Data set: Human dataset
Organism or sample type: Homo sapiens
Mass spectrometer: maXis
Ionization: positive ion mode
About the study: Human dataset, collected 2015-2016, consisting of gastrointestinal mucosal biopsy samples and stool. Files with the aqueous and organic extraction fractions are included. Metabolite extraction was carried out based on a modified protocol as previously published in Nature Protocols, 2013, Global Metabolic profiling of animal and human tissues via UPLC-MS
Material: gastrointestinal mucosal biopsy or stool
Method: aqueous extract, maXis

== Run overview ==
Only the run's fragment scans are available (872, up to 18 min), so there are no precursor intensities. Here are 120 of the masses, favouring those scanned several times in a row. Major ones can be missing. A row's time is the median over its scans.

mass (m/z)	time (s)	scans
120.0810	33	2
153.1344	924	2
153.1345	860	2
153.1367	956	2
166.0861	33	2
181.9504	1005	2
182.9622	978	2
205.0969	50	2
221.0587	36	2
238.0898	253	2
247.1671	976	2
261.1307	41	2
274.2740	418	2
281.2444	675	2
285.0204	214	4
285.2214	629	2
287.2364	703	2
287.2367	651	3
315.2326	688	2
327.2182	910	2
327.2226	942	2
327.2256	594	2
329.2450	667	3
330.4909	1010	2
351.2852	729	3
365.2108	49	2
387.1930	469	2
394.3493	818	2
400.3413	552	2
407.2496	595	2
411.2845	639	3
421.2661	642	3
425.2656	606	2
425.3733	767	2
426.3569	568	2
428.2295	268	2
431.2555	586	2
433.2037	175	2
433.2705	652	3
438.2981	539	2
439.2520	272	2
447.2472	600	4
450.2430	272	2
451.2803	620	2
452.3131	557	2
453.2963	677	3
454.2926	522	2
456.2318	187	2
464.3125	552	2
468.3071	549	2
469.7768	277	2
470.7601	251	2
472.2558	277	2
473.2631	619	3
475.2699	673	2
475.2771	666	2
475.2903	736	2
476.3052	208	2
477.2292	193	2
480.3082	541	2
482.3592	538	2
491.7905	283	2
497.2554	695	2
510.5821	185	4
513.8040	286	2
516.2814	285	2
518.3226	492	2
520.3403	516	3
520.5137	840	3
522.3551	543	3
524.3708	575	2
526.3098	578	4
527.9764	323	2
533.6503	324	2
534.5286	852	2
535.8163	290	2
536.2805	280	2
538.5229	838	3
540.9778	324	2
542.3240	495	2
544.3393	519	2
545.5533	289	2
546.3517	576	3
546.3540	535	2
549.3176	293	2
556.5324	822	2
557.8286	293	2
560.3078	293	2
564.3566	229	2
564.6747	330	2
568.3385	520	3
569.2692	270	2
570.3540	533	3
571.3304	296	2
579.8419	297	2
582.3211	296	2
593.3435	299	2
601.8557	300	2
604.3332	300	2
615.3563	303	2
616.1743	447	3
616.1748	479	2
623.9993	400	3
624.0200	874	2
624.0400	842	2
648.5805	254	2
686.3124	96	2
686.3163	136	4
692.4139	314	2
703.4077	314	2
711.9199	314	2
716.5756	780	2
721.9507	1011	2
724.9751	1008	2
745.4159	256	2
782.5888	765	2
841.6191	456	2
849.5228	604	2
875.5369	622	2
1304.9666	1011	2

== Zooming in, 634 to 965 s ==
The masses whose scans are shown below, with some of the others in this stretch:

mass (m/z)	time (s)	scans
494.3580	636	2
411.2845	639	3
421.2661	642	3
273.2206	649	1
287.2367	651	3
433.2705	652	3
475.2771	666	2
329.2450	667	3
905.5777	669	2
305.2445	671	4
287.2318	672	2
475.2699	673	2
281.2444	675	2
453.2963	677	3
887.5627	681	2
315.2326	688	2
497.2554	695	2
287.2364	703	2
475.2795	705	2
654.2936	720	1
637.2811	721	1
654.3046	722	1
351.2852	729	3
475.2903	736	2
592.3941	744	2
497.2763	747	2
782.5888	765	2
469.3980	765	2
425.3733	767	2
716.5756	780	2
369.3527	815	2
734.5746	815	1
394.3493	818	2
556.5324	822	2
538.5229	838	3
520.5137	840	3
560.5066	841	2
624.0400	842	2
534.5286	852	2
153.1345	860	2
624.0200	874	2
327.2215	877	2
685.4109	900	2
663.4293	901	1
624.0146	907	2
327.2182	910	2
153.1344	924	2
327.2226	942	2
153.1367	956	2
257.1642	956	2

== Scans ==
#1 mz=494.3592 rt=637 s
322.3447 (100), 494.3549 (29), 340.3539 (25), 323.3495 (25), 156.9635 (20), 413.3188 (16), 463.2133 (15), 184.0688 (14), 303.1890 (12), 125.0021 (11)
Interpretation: Composition C25H53NO6P+; not identified further.
Assigned peaks:
  322.3447 = C22H44N+ (loss of C3H9O6P)
  413.3188 = C24H46O3P+
  494.3549 = C25H53NO6P+ precursor

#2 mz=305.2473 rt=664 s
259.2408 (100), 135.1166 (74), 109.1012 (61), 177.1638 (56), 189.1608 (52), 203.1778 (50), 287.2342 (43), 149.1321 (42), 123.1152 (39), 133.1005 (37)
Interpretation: Composition C20H33O2+; not identified further.
Assigned peaks:
  109.1012 = C8H13+ (loss of C12H20O2)
  133.1005 = C10H13+ (loss of C10H20O2)
  135.1166 = C10H15+ (loss of C10H18O2)
  149.1321 = C11H17+ (loss of C9H16O2)
  177.1638 = C13H21+ (loss of C7H12O2)
  203.1778 = C15H23+ (loss of C5H10O2)
  259.2408 = C19H31+ (loss of CH2O2)

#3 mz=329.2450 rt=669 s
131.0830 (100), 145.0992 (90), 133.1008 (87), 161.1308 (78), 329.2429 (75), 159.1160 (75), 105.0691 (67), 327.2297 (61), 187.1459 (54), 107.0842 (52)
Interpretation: Low-mass fragments fit 159.1160 C12H15+, 133.1008 C10H13+, 105.0691 C8H9+. Tentative formulas, best first: C20H34NaO2+, score 0.34.

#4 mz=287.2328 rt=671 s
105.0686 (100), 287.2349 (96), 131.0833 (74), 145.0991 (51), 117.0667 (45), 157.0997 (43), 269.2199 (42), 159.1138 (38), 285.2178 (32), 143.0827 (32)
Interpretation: No annotation.

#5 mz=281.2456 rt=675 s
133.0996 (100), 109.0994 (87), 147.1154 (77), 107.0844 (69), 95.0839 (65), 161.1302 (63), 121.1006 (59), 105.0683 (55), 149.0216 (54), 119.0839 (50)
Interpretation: Composition C18H33O2+; not identified further. This scan alone may not settle the call. Some main peaks are unassigned, so the spectrum may be mixed.

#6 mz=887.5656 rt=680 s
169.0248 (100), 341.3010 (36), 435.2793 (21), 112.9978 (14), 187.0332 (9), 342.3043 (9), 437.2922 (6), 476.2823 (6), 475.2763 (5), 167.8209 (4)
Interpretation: Tentative composition C47H84O13P+. This scan alone may not settle the call.
Assigned peaks:
  169.0248 = C4H10O5P+

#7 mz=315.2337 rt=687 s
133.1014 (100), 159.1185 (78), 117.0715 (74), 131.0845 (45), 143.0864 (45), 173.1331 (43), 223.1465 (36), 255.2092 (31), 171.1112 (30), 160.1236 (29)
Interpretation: Composition C21H31O2+; not identified further. This scan alone may not settle the call. Some main peaks are unassigned, so the spectrum may be mixed.

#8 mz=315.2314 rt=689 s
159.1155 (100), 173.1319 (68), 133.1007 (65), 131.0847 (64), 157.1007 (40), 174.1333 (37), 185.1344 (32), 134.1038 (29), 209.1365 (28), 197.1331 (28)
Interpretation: Likely formula C21H30O2 ([M+H]+, ion C21H31O2+). Some main peaks are unassigned, so the spectrum may be mixed.

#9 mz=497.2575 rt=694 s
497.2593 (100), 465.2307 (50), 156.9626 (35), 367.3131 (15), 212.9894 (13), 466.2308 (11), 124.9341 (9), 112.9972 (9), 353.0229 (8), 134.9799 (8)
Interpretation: Precursor loses CH4O to 465.2307.

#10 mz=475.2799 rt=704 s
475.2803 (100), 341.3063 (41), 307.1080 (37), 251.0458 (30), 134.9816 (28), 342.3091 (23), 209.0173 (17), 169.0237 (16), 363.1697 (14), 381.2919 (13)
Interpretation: Tentatively CCCCCCCCCCCCCCCCCC(=O)OCC(O)COP(=O)(O)OC or a related isomer (C22H45O7P, [M+Na]+).

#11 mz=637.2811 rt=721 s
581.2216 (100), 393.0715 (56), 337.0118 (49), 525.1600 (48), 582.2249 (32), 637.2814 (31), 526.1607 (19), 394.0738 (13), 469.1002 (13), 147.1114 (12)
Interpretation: Precursor loses C4H8 to 581.2216. Tentative formulas, best first: C30H38FN10O3S+, score 0.83. If right, neutral C30H37FN10O3S, [M+H]+. Under C30H38FN10O3S+: assigned ions: 581.2216 C26H30FN10O3S+, 525.1600 C22H22FN10O3S+, 393.0715 C21H14FN2O3S+.

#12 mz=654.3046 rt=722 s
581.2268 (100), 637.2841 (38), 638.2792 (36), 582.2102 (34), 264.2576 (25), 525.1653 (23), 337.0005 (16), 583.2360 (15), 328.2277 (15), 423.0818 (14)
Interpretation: Unknown.

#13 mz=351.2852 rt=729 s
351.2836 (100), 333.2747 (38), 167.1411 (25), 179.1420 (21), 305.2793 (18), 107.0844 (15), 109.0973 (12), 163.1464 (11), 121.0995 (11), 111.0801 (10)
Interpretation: Precursor loses H2O to 333.2747, CH2O2 to 305.2793. Tentative formulas, best first: C20H40NaO3+, score 0.09.

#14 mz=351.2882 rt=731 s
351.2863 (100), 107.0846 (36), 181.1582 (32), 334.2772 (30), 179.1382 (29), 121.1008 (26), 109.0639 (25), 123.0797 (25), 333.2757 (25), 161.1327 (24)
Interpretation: Composition C22H39O3+; not identified further.

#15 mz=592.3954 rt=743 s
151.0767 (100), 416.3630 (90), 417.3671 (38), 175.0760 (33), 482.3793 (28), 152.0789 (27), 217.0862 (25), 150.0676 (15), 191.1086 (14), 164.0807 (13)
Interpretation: Precursor loses C6H8O6 to 416.3630.

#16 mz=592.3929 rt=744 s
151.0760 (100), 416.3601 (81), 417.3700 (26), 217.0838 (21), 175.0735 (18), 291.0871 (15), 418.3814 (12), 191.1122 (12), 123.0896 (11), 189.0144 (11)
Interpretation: Precursor loses C6H8O6 to 416.3601. Low-mass fragments fit 151.0760 C9H11O2+.

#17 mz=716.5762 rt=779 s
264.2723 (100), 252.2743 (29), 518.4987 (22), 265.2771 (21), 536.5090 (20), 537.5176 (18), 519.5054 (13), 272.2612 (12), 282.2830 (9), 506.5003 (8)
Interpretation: Tentative composition C44H78NO6+. This scan alone may not settle the call. Some main peaks are unassigned, so the spectrum may be mixed.

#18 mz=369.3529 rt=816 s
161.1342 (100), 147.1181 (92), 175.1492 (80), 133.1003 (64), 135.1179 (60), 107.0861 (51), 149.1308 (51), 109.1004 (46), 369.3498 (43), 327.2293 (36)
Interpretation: Composition C27H45+; not identified further. This scan alone may not settle the call.

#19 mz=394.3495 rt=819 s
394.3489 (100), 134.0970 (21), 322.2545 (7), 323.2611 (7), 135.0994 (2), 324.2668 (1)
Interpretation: Tentatively DODPA, CC(C)(C)CC(C)(C)c1ccc(Nc2ccc(C(C)(C)CC(C)(C)C)cc2)cc1 (C28H43N, [M+H]+).
Assigned peaks:
  134.0970 = C9H12N+
  322.2545 = C23H32N+ (loss of C5H12)
  323.2611 = C23H33N+•
  394.3489 = C28H44N+ precursor
Candidates for C28H43N [M+H]+, with the chance of each:
  DODPA, CC(C)(C)CC(C)(C)c1ccc(Nc2ccc(C(C)(C)CC(C)(C)C)cc2)cc1 0.57
  CCCCCC(C)(C)c1ccc(Nc2ccc(C(C)(C)CCCCC)cc2)cc1 0.12
  CCC(C)(C)C(C)(C)c1ccc(Nc2ccc(C(C)(C)C(C)(C)CC)cc2)cc1 0.04
  other 0.27

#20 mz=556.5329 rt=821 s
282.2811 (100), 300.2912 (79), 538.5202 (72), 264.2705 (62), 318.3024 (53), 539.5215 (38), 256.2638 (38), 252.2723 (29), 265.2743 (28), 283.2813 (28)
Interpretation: Tentative composition C34H70NO4+. This spectrum alone may not be enough to confirm it.

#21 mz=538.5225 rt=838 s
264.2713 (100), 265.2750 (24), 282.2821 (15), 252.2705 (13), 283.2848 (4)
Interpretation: Tentative composition C34H68NO3+. This ion alone may not settle the call. Some main peaks are unassigned, so the spectrum may be mixed.

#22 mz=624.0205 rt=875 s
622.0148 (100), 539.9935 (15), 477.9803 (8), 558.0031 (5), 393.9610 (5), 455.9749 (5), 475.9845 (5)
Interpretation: Likely inorganic or metal-containing ion.

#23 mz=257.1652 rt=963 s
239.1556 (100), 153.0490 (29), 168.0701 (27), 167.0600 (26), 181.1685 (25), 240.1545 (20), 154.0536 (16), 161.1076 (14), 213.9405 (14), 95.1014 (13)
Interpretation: Precursor loses H2O to 239.1556. Tentative formulas, best first: C14H26O2P+, score 0.16.

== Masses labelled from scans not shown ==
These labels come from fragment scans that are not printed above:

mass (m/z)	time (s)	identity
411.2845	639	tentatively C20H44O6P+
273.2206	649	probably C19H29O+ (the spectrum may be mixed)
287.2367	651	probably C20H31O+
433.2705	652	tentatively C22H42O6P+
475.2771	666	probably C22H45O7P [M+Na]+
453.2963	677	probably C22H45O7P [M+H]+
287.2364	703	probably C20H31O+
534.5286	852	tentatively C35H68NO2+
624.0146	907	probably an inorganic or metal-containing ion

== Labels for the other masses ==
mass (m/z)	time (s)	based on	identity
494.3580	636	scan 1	C25H53NO6P+
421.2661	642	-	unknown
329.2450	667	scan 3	unknown
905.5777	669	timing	probably [2M+H]+ of the molecule that gives 475.2771 (C22H45O7P)
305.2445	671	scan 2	C20H33O2+
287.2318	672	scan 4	unknown
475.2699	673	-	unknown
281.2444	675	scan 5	probably C18H33O2+ (the spectrum may be mixed)
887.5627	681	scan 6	tentatively C47H84O13P+
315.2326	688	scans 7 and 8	probably C21H30O2 [M+H]+ (the spectrum may be mixed)
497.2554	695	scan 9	unknown
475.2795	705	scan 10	tentatively CCCCCCCCCCCCCCCCCC(=O)OCC(O)COP(=O)(O)OC or an isomer, C22H45O7P [M+Na]+
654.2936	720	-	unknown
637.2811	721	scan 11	unknown
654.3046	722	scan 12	unknown
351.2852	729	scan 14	probably C22H39O3+
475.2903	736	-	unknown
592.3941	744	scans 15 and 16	unknown
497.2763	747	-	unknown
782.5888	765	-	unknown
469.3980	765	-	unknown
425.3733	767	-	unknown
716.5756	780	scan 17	tentatively C44H78NO6+ (the spectrum may be mixed)
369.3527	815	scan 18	probably C27H45+
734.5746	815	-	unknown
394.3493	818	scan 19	tentatively DODPA, C28H43N [M+H]+, usually a lab contaminant
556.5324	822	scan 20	tentatively C34H70NO4+
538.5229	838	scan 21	tentatively C34H68NO3+ (the spectrum may be mixed)
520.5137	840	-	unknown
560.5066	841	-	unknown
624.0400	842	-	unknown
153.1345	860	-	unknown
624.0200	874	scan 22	probably an inorganic or metal-containing ion
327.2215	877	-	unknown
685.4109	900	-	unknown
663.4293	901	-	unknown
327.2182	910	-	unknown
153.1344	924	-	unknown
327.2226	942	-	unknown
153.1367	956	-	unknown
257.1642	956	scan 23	unknown

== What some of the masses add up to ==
- At 666 s, 2 masses probably come from one molecule, C22H45O7P: 475.2771 [M+Na]+ and 905.5777 [2M+H]+.